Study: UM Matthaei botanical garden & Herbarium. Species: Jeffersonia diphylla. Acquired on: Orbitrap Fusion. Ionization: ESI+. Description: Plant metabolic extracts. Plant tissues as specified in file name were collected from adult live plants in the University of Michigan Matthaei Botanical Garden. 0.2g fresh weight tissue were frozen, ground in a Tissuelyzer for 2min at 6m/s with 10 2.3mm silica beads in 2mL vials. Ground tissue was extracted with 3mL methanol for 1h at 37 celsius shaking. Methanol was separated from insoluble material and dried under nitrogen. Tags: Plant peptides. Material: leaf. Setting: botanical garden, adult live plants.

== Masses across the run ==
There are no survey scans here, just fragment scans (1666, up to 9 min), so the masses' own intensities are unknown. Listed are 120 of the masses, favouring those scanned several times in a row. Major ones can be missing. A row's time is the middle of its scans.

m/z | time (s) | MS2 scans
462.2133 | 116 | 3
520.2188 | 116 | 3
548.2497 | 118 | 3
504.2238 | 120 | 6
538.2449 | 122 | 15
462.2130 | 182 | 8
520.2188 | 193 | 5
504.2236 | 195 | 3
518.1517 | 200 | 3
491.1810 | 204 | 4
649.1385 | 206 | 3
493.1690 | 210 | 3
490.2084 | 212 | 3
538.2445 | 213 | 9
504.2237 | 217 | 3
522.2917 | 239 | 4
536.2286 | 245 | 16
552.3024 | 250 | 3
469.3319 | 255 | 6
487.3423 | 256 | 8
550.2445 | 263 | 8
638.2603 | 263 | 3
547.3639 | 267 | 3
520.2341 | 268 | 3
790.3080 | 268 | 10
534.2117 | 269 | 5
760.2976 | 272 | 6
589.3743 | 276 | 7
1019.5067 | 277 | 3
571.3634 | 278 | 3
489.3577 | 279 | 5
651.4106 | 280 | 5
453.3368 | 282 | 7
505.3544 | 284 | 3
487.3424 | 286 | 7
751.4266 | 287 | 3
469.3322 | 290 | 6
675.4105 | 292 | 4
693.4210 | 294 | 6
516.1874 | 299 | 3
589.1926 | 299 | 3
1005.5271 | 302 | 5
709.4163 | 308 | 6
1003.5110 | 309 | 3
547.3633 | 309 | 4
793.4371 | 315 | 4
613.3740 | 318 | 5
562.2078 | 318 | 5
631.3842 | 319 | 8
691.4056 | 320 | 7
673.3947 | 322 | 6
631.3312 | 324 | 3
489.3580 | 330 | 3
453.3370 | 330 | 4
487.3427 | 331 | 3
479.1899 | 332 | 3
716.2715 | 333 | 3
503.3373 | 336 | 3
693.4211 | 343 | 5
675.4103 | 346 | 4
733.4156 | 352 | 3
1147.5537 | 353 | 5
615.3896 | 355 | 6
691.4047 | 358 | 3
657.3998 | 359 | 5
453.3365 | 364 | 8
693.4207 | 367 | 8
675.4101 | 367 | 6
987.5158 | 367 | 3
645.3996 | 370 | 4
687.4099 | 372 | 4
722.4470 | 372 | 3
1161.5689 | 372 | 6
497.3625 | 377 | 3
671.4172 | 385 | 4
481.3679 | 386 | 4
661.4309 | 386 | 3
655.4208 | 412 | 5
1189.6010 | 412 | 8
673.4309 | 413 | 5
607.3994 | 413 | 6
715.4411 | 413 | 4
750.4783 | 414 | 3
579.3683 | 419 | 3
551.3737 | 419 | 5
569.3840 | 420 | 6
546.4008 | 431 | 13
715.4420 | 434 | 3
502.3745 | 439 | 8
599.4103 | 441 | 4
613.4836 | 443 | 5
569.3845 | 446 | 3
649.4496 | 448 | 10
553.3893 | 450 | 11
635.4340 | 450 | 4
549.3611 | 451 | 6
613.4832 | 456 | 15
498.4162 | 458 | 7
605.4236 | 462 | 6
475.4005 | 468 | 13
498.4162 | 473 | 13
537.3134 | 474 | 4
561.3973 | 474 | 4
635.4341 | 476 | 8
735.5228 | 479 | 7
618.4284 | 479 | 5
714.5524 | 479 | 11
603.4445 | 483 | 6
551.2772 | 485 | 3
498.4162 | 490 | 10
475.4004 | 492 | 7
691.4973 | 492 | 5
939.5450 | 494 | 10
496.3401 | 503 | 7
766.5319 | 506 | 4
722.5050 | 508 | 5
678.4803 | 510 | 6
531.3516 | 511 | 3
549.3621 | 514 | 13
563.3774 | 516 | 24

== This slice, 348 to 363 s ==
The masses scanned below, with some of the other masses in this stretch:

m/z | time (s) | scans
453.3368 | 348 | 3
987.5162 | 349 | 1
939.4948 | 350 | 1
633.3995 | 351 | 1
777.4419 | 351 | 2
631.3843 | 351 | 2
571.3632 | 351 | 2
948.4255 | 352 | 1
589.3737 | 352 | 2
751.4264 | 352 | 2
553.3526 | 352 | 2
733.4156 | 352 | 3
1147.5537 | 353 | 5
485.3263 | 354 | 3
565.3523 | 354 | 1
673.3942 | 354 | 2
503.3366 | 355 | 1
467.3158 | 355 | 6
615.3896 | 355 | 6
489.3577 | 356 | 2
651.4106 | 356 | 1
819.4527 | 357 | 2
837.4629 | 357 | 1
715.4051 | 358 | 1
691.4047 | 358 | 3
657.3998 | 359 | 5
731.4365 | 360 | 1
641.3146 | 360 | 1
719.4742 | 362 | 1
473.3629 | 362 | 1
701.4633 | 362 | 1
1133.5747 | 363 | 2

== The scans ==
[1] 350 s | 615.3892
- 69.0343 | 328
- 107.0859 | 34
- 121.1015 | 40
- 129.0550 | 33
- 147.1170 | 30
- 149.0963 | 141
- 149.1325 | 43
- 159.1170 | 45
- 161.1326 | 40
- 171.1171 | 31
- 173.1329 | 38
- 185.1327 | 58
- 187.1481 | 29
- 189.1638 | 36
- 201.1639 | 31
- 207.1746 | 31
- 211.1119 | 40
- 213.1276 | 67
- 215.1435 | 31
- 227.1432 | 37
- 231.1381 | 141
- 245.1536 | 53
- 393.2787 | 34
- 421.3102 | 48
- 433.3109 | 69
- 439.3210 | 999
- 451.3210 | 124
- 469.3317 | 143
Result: Ion formula C36H55O8+; adduct and structure open.
Fragment ions: 469.3317: C30H45O4+ | 451.3210: C30H43O3+ | 439.3210: C29H43O3+ | 433.3109: C30H41O2+ | 421.3102: C29H41O2+ | 245.1536: C16H21O2+ | 231.1381: C15H19O2+ | 213.1276: C15H17O+ | 185.1327: C14H17+ | 149.0963: C10H13O+ | 69.0343: C4H5O+

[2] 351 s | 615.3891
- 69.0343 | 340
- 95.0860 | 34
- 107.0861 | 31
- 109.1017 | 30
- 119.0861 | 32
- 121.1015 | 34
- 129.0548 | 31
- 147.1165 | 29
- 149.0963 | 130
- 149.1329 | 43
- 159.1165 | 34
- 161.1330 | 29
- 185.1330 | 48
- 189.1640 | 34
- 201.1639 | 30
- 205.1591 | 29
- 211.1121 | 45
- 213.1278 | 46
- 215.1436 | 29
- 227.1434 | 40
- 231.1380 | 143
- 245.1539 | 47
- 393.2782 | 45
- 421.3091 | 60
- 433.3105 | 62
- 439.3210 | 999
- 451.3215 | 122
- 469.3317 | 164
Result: Ion formula C36H55O8+; adduct and structure open.
Fragment ions: 469.3317: C30H45O4+ | 451.3215: C30H43O3+ | 439.3210: C29H43O3+ | 433.3105: C30H41O2+ | 421.3091: C29H41O2+ | 393.2782: C27H37O2+ | 245.1539: C16H21O2+ | 231.1380: C15H19O2+ | 227.1434: C16H19O+ | 213.1278: C15H17O+ | 211.1121: C15H15O+ | 185.1330: C14H17+ | 149.0963: C10H13O+ | 69.0343: C4H5O+

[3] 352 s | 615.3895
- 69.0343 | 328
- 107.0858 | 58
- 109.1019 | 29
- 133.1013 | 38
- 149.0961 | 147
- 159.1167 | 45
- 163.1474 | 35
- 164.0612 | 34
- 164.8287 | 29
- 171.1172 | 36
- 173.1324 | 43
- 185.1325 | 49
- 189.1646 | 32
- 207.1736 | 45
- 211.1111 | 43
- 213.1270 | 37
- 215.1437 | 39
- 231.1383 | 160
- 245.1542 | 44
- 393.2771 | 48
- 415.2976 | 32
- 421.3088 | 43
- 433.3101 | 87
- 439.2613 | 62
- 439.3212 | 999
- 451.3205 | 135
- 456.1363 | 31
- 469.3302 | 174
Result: Ion formula C36H55O8+; adduct and structure open.
Fragment ions: 469.3302: C30H45O4+ | 451.3205: C30H43O3+ | 439.3212: C29H43O3+ | 433.3101: C30H41O2+ | 421.3088: C29H41O2+ | 245.1542: C16H21O2+ | 231.1383: C15H19O2+ | 211.1111: C15H15O+ | 207.1736: C14H23O+ | 185.1325: C14H17+ | 149.0961: C10H13O+ | 107.0858: C8H11+ | 69.0343: C4H5O+

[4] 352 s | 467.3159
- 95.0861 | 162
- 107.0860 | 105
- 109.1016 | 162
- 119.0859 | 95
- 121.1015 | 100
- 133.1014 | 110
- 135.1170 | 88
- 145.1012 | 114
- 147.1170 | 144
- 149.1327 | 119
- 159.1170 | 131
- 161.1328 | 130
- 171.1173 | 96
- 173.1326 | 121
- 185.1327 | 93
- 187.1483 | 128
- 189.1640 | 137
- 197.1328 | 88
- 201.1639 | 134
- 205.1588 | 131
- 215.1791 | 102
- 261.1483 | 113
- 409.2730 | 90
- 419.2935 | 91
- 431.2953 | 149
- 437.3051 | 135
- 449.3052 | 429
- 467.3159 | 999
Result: Ion formula C30H43O4+; adduct and structure open.
Fragment ions: 467.3159: C30H43O4+ precursor | 449.3052: C30H41O3+ loss of H2O | 437.3051: C29H41O3+ loss of CH2O | 431.2953: C30H39O2+ loss of 2 H2O | 419.2935: C29H39O2+ loss of CH4O2 | 409.2730: C27H37O3+ loss of C3H6O | 261.1483: C16H21O3+ | 215.1791: C16H23+ | 197.1328: C15H17+ | 185.1327: C14H17+ | 171.1173: C13H15+ | 145.1012: C11H13+ | 135.1170: C10H15+ | 119.0859: C9H11+ | 109.1016: C8H13+ | 107.0860: C8H11+ | 95.0861: C7H11+

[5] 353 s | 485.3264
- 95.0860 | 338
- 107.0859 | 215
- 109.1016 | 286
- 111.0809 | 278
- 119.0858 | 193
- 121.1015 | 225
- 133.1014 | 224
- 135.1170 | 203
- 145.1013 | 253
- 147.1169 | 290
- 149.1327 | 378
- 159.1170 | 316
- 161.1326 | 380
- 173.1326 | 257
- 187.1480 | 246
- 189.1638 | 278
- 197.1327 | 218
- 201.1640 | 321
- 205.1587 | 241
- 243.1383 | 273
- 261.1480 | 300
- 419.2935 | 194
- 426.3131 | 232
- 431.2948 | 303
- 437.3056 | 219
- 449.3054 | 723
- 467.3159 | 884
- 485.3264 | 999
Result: Ion formula C30H45O5+; adduct and structure open.
Fragment ions: 485.3264: C30H45O5+ precursor | 467.3159: C30H43O4+ loss of H2O | 449.3054: C30H41O3+ loss of 2 H2O | 437.3056: C29H41O3+ loss of CH4O2 | 431.2948: C30H39O2+ loss of 3 H2O | 426.3131: C28H42O3+• | 419.2935: C29H39O2+ | 261.1480: C16H21O3+ | 243.1383: C16H19O2+ | 197.1327: C15H17+ | 145.1013: C11H13+ | 135.1170: C10H15+ | 119.0858: C9H11+ | 111.0809: C7H11O+ | 109.1016: C8H13+ | 107.0859: C8H11+ | 95.0860: C7H11+

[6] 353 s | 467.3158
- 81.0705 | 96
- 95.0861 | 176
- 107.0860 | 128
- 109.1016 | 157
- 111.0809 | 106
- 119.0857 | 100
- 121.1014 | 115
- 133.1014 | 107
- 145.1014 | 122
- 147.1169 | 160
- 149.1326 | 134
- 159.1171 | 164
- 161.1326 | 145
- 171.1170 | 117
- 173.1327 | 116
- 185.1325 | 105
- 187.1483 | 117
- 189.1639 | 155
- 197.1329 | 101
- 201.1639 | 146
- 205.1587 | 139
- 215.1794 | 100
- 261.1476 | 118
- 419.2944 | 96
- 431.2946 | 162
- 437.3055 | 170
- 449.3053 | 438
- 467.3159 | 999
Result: Ion formula C30H43O4+; adduct and structure open.
Fragment ions: 467.3159: C30H43O4+ precursor | 449.3053: C30H41O3+ loss of H2O | 437.3055: C29H41O3+ loss of CH2O | 431.2946: C30H39O2+ loss of 2 H2O | 419.2944: C29H39O2+ loss of CH4O2 | 261.1476: C16H21O3+ | 215.1794: C16H23+ | 197.1329: C15H17+ | 185.1325: C14H17+ | 171.1170: C13H15+ | 145.1014: C11H13+ | 119.0857: C9H11+ | 111.0809: C7H11O+ | 109.1016: C8H13+ | 107.0860: C8H11+ | 95.0861: C7H11+ | 81.0705: C6H9+

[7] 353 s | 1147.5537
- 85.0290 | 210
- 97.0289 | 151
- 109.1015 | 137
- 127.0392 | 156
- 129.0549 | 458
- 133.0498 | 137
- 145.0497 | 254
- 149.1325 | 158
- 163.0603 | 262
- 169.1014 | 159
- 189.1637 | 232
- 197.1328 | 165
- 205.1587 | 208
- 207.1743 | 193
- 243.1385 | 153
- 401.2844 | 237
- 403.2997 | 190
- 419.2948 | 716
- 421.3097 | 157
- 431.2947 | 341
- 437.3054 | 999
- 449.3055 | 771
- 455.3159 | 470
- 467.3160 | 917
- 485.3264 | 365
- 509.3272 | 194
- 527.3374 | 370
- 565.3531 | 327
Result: Ion formula C55H87O25+; adduct and structure open.
Fragment ions: 509.3272: C32H45O5+ | 485.3264: C30H45O5+ | 467.3160: C30H43O4+ | 455.3159: C29H43O4+ | 449.3055: C30H41O3+ | 437.3054: C29H41O3+ | 431.2947: C30H39O2+ | 421.3097: C29H41O2+ | 419.2948: C29H39O2+ | 403.2997: C29H39O+ | 401.2844: C29H37O+ | 243.1385: C16H19O2+ | 207.1743: C14H23O+ | 197.1328: C15H17+ | 169.1014: C13H13+ | 163.0603: C6H11O5+ | 145.0497: C6H9O4+ | 133.0498: C5H9O4+ | 129.0549: C6H9O3+ | 127.0392: C6H7O3+ | 109.1015: C8H13+ | 97.0289: C5H5O2+ | 85.0290: C4H5O2+

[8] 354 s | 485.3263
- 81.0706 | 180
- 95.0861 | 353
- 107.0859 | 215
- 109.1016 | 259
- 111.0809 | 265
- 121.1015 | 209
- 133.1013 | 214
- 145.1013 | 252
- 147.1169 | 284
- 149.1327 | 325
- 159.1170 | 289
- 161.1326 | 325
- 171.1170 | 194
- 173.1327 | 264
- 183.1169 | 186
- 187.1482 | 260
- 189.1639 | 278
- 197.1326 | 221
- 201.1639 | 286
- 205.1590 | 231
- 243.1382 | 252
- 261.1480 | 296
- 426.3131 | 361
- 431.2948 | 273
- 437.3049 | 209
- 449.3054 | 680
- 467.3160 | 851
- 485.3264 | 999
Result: Ion formula C30H45O5+; adduct and structure open.
Fragment ions: 485.3264: C30H45O5+ precursor | 467.3160: C30H43O4+ loss of H2O | 449.3054: C30H41O3+ loss of 2 H2O | 437.3049: C29H41O3+ loss of CH4O2 | 431.2948: C30H39O2+ loss of 3 H2O | 426.3131: C28H42O3+• | 261.1480: C16H21O3+ | 243.1382: C16H19O2+ | 197.1326: C15H17+ | 183.1169: C14H15+ | 171.1170: C13H15+ | 145.1013: C11H13+ | 111.0809: C7H11O+ | 109.1016: C8H13+ | 107.0859: C8H11+ | 95.0861: C7H11+ | 81.0706: C6H9+

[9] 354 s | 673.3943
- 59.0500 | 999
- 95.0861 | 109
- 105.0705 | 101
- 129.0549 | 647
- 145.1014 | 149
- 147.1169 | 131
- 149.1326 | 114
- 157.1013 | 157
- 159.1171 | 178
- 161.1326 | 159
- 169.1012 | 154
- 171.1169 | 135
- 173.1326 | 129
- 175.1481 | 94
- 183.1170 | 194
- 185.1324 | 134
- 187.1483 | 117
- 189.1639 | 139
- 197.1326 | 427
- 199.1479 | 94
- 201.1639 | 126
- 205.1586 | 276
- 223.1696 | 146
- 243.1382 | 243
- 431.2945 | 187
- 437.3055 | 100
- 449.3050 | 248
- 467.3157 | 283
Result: Ion formula C38H57O10+; adduct and structure open.
Fragment ions: 467.3157: C30H43O4+ | 449.3050: C30H41O3+ | 437.3055: C29H41O3+ | 431.2945: C30H39O2+ | 243.1382: C16H19O2+ | 223.1696: C14H23O2+ | 199.1479: C15H19+ | 197.1326: C15H17+ | 185.1324: C14H17+ | 183.1170: C14H15+ | 175.1481: C13H19+ | 171.1169: C13H15+ | 169.1012: C13H13+ | 157.1013: C12H13+ | 145.1014: C11H13+ | 129.0549: C6H9O3+ | 105.0705: C8H9+ | 95.0861: C7H11+ | 59.0500: C3H7O+

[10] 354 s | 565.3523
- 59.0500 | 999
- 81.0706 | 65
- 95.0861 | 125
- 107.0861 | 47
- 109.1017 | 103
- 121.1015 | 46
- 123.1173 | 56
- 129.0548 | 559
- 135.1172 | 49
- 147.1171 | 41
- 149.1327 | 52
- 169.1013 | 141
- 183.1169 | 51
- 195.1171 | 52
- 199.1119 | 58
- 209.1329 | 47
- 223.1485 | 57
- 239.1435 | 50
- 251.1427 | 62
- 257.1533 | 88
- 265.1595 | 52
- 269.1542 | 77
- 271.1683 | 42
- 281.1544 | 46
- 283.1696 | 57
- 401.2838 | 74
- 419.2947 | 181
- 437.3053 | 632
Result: Best ion formula, uncertain: C35H49O6+.
Fragment ions: 437.3053: C29H41O3+ | 419.2947: C29H39O2+ | 401.2838: C29H37O+ | 283.1696: C19H23O2+ | 281.1544: C19H21O2+ | 271.1683: C18H23O2+ | 269.1542: C18H21O2+ | 265.1595: C19H21O+ | 257.1533: C17H21O2+ | 251.1427: C18H19O+ | 239.1435: C17H19O+ | 223.1485: C17H19+ | 209.1329: C16H17+ | 199.1119: C14H15O+ | 195.1171: C15H15+ | 183.1169: C14H15+ | 169.1013: C13H13+ | 135.1172: C10H15+ | 129.0548: C6H9O3+ | 123.1173: C9H15+ | 109.1017: C8H13+ | 107.0861: C8H11+ | 95.0861: C7H11+ | 81.0706: C6H9+ | 59.0500: C3H7O+

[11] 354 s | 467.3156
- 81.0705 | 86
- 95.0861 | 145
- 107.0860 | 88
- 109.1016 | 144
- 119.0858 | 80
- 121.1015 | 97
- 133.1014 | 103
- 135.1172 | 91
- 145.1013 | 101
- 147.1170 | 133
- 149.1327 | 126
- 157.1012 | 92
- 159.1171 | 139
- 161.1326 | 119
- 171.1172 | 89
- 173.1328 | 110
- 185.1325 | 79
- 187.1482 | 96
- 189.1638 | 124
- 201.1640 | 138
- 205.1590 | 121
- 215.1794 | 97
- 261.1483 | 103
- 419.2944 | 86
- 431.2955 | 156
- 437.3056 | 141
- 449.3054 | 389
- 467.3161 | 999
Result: Ion formula C30H43O4+; adduct and structure open.
Fragment ions: 467.3161: C30H43O4+ precursor | 449.3054: C30H41O3+ loss of H2O | 437.3056: C29H41O3+ loss of CH2O | 431.2955: C30H39O2+ loss of 2 H2O | 419.2944: C29H39O2+ loss of CH4O2 | 261.1483: C16H21O3+ | 215.1794: C16H23+ | 185.1325: C14H17+ | 171.1172: C13H15+ | 157.1012: C12H13+ | 145.1013: C11H13+ | 135.1172: C10H15+ | 119.0858: C9H11+ | 109.1016: C8H13+ | 107.0860: C8H11+ | 95.0861: C7H11+ | 81.0705: C6H9+

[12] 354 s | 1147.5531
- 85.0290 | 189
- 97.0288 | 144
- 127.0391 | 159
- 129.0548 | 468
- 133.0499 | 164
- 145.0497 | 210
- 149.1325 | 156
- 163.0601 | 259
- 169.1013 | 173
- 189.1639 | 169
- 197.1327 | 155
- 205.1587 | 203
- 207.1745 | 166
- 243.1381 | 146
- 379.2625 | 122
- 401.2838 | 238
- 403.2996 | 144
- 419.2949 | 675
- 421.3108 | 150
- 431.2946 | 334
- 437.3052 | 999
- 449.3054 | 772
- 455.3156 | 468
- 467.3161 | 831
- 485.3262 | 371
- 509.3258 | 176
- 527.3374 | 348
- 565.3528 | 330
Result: Ion formula C55H87O25+; adduct and structure open.
Fragment ions: 509.3258: C32H45O5+ | 485.3262: C30H45O5+ | 467.3161: C30H43O4+ | 455.3156: C29H43O4+ | 449.3054: C30H41O3+ | 437.3052: C29H41O3+ | 431.2946: C30H39O2+ | 421.3108: C29H41O2+ | 419.2949: C29H39O2+ | 403.2996: C29H39O+ | 401.2838: C29H37O+ | 379.2625: C26H35O2+ | 243.1381: C16H19O2+ | 207.1745: C14H23O+ | 197.1327: C15H17+ | 169.1013: C13H13+ | 163.0601: C6H11O5+ | 145.0497: C6H9O4+ | 133.0499: C5H9O4+ | 129.0548: C6H9O3+ | 127.0391: C6H7O3+ | 97.0288: C5H5O2+ | 85.0290: C4H5O2+

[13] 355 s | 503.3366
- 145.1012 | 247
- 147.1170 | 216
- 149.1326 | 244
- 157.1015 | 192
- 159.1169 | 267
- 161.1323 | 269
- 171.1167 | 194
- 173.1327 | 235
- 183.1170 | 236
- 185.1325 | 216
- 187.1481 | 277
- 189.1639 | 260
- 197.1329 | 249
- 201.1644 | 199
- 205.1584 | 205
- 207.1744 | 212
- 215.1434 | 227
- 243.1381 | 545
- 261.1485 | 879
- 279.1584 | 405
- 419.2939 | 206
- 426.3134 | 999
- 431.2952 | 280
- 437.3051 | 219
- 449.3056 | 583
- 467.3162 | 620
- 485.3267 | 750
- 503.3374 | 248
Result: Ion formula C30H47O6+; adduct and structure open.
Fragment ions: 503.3374: C30H47O6+ precursor | 485.3267: C30H45O5+ loss of H2O | 467.3162: C30H43O4+ loss of 2 H2O | 449.3056: C30H41O3+ loss of 3 H2O | 437.3051: C29H41O3+ | 431.2952: C30H39O2+ | 426.3134: C28H42O3+• | 419.2939: C29H39O2+ | 279.1584: C16H23O4+ | 261.1485: C16H21O3+ | 243.1381: C16H19O2+ | 215.1434: C15H19O+ | 207.1744: C14H23O+ | 197.1329: C15H17+ | 185.1325: C14H17+ | 183.1170: C14H15+ | 171.1167: C13H15+ | 157.1015: C12H13+ | 145.1012: C11H13+

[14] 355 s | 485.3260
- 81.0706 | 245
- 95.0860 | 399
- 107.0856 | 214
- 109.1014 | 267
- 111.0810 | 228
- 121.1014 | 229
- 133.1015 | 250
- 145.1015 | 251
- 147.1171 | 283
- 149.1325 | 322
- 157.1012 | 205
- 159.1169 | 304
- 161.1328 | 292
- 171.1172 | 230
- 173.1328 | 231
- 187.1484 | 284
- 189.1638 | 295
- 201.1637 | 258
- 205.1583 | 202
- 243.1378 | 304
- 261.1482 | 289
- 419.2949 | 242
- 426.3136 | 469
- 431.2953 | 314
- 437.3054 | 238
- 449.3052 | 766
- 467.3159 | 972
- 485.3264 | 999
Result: Ion formula C30H45O5+; adduct and structure open.
Fragment ions: 485.3264: C30H45O5+ precursor | 467.3159: C30H43O4+ loss of H2O | 449.3052: C30H41O3+ loss of 2 H2O | 437.3054: C29H41O3+ loss of CH4O2 | 431.2953: C30H39O2+ loss of 3 H2O | 426.3136: C28H42O3+• | 419.2949: C29H39O2+ | 261.1482: C16H21O3+ | 243.1378: C16H19O2+ | 171.1172: C13H15+ | 157.1012: C12H13+ | 145.1015: C11H13+ | 111.0810: C7H11O+ | 109.1014: C8H13+ | 107.0856: C8H11+ | 95.0860: C7H11+ | 81.0706: C6H9+

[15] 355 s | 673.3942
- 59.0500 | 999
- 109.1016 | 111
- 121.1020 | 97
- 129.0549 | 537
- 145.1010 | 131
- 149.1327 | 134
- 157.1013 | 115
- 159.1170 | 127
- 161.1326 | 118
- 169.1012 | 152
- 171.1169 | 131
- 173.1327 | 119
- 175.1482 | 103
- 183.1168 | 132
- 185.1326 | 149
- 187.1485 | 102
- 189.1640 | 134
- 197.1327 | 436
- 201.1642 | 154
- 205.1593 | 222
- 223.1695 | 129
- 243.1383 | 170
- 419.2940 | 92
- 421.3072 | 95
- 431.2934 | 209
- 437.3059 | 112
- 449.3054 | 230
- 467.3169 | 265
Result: Ion formula C38H57O10+; adduct and structure open.
Fragment ions: 467.3169: C30H43O4+ | 449.3054: C30H41O3+ | 437.3059: C29H41O3+ | 431.2934: C30H39O2+ | 419.2940: C29H39O2+ | 243.1383: C16H19O2+ | 223.1695: C14H23O2+ | 197.1327: C15H17+ | 185.1326: C14H17+ | 183.1168: C14H15+ | 175.1482: C13H19+ | 171.1169: C13H15+ | 169.1012: C13H13+ | 157.1013: C12H13+ | 145.1010: C11H13+ | 129.0549: C6H9O3+ | 109.1016: C8H13+ | 59.0500: C3H7O+

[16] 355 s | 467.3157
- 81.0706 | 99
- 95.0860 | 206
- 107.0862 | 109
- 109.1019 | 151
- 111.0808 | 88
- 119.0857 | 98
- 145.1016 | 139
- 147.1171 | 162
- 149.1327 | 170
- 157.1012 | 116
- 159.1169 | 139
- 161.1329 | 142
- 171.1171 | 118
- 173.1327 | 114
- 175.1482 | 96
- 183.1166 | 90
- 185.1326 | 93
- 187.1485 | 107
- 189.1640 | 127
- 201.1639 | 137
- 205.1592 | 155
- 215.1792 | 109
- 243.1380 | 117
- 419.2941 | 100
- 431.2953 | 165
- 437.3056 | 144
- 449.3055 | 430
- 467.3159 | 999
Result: Ion formula C30H43O4+; adduct and structure open.
Fragment ions: 467.3159: C30H43O4+ precursor | 449.3055: C30H41O3+ loss of H2O | 437.3056: C29H41O3+ loss of CH2O | 431.2953: C30H39O2+ loss of 2 H2O | 419.2941: C29H39O2+ loss of CH4O2 | 243.1380: C16H19O2+ | 215.1792: C16H23+ | 185.1326: C14H17+ | 183.1166: C14H15+ | 175.1482: C13H19+ | 171.1171: C13H15+ | 157.1012: C12H13+ | 145.1016: C11H13+ | 119.0857: C9H11+ | 111.0808: C7H11O+ | 109.1019: C8H13+ | 107.0862: C8H11+ | 95.0860: C7H11+ | 81.0706: C6H9+

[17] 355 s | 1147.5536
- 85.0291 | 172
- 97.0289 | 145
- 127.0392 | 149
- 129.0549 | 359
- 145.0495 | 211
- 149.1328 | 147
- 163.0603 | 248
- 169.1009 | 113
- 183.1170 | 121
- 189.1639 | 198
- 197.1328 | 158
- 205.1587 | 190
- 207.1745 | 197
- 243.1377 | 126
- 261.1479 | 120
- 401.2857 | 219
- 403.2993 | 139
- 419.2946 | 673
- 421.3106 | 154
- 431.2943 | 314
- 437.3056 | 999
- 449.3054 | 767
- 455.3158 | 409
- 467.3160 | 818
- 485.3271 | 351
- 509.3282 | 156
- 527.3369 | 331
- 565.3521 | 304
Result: Ion formula C55H87O25+; adduct and structure open.
Fragment ions: 509.3282: C32H45O5+ | 485.3271: C30H45O5+ | 467.3160: C30H43O4+ | 455.3158: C29H43O4+ | 449.3054: C30H41O3+ | 437.3056: C29H41O3+ | 431.2943: C30H39O2+ | 421.3106: C29H41O2+ | 419.2946: C29H39O2+ | 403.2993: C29H39O+ | 401.2857: C29H37O+ | 261.1479: C16H21O3+ | 243.1377: C16H19O2+ | 207.1745: C14H23O+ | 197.1328: C15H17+ | 183.1170: C14H15+ | 169.1009: C13H13+ | 163.0603: C6H11O5+ | 145.0495: C6H9O4+ | 129.0549: C6H9O3+ | 127.0392: C6H7O3+ | 97.0289: C5H5O2+ | 85.0291: C4H5O2+

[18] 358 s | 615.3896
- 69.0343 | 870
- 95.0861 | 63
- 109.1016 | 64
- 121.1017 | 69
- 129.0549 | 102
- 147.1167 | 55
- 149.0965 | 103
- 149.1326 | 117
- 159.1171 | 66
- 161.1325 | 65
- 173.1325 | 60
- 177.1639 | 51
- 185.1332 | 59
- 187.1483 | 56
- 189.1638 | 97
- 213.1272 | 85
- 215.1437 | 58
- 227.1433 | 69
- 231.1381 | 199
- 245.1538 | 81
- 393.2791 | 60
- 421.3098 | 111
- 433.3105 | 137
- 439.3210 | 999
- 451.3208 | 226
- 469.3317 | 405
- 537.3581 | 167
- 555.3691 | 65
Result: Ion formula C36H55O8+; adduct and structure open.
Fragment ions: 555.3691: C34H51O6+ loss of C2H4O2 | 537.3581: C34H49O5+ loss of C2H6O3 | 469.3317: C30H45O4+ | 451.3208: C30H43O3+ | 439.3210: C29H43O3+ | 433.3105: C30H41O2+ | 421.3098: C29H41O2+ | 393.2791: C27H37O2+ | 245.1538: C16H21O2+ | 231.1381: C15H19O2+ | 227.1433: C16H19O+ | 215.1437: C15H19O+ | 213.1272: C15H17O+ | 185.1332: C14H17+ | 177.1639: C13H21+ | 149.0965: C10H13O+ | 129.0549: C6H9O3+ | 109.1016: C8H13+ | 95.0861: C7H11+ | 69.0343: C4H5O+

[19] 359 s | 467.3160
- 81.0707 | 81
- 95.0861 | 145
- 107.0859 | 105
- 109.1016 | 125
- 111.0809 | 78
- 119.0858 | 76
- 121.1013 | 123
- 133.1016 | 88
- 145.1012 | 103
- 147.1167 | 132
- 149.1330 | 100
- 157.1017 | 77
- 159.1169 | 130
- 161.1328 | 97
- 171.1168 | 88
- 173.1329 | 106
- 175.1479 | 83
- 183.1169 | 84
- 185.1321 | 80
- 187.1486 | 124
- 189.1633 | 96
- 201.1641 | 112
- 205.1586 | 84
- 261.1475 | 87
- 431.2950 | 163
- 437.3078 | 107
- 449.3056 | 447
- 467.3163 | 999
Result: Ion formula C30H43O4+; adduct and structure open.
Fragment ions: 467.3163: C30H43O4+ precursor | 449.3056: C30H41O3+ loss of H2O | 431.2950: C30H39O2+ loss of 2 H2O | 261.1475: C16H21O3+ | 185.1321: C14H17+ | 183.1169: C14H15+ | 175.1479: C13H19+ | 171.1168: C13H15+ | 157.1017: C12H13+ | 145.1012: C11H13+ | 119.0858: C9H11+ | 111.0809: C7H11O+ | 109.1016: C8H13+ | 107.0859: C8H11+ | 95.0861: C7H11+ | 81.0707: C6H9+

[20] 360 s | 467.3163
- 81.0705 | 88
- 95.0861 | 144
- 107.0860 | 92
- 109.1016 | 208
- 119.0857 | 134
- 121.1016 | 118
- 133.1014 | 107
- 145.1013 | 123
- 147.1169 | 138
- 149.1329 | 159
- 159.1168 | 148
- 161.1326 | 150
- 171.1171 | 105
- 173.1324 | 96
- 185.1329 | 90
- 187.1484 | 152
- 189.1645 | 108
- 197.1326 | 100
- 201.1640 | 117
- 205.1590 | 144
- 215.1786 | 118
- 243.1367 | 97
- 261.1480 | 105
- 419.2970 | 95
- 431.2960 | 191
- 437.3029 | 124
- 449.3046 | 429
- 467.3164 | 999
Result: Ion formula C30H43O4+; adduct and structure open.
Fragment ions: 467.3164: C30H43O4+ precursor | 449.3046: C30H41O3+ loss of H2O | 431.2960: C30H39O2+ loss of 2 H2O | 419.2970: C29H39O2+ loss of CH4O2 | 261.1480: C16H21O3+ | 215.1786: C16H23+ | 197.1326: C15H17+ | 185.1329: C14H17+ | 171.1171: C13H15+ | 145.1013: C11H13+ | 119.0857: C9H11+ | 109.1016: C8H13+ | 107.0860: C8H11+ | 95.0861: C7H11+ | 81.0705: C6H9+

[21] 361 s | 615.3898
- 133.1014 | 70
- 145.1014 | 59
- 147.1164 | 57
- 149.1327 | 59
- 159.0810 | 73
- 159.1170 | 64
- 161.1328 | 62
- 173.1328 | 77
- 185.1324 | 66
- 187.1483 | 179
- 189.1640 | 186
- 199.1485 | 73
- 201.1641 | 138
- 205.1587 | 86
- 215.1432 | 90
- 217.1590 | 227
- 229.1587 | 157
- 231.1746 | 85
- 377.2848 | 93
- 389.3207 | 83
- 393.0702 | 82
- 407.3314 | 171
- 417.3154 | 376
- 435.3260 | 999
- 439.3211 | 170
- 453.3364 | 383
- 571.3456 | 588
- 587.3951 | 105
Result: Ion formula C36H55O8+; adduct and structure open.
Fragment ions: 587.3951: C35H55O7+ loss of CO | 453.3364: C30H45O3+ | 439.3211: C29H43O3+ | 435.3260: C30H43O2+ | 417.3154: C30H41O+ | 407.3314: C29H43O+ | 389.3207: C29H41+ | 377.2848: C27H37O+ | 231.1746: C16H23O+ | 229.1587: C16H21O+ | 217.1590: C15H21O+ | 215.1432: C15H19O+ | 199.1485: C15H19+ | 185.1324: C14H17+ | 159.0810: C11H11O+ | 145.1014: C11H13+

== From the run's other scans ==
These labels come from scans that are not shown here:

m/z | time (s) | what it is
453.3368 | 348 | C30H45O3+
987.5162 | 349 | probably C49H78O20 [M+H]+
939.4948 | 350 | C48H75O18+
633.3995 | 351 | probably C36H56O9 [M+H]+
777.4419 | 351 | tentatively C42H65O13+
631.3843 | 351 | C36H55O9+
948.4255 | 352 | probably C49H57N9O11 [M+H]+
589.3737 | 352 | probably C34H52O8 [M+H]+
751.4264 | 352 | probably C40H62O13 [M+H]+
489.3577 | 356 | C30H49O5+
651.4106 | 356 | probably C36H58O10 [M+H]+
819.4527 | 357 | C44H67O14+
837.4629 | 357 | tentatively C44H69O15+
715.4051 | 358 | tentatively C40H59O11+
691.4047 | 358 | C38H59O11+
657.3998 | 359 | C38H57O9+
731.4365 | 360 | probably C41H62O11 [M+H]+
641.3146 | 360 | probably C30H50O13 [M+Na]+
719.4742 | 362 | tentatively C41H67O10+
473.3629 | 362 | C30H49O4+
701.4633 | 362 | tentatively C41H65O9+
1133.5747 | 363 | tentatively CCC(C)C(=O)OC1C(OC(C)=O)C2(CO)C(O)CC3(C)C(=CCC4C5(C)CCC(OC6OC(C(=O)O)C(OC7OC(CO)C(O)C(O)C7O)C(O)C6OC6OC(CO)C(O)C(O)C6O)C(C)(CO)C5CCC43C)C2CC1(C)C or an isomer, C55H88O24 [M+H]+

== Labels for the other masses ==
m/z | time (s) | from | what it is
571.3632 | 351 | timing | probably [M+H-H2O]+ of the molecule that gives 589.3737 (C34H52O8)
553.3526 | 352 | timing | probably [M+H-2H2O]+ of the molecule that gives 589.3737 (C34H52O8)
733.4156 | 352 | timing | probably [M+H-H2O]+ of the molecule that gives 751.4264 (C40H62O13)
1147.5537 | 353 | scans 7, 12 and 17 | C55H87O25+
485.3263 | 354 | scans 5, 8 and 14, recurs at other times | C30H45O5+ (perhaps background, or a peak's tail)
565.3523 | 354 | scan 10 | tentatively C35H49O6+
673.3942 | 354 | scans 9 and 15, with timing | C38H57O10+, though it may just be [M+Na]+ of the molecule that gives 651.4106 (C36H58O10)
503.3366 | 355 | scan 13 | C30H47O6+
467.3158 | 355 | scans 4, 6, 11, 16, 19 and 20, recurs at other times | C30H43O4+ (perhaps background, or a peak's tail)
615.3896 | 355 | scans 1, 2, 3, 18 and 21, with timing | probably [M+H-H2O]+ of the molecule that gives 633.3995 (C36H56O9)

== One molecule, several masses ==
- At 351 s, 2 masses probably come from one molecule, C36H56O9: 633.3995 [M+H]+ and 615.3896 [M+H-H2O]+.
- At 352 s, 3 masses probably come from one molecule, C34H52O8: 589.3737 [M+H]+, 571.3632 [M+H-H2O]+ and 553.3526 [M+H-2H2O]+.
- At 352 s, 2 masses probably come from one molecule, C40H62O13: 751.4264 [M+H]+ and 733.4156 [M+H-H2O]+.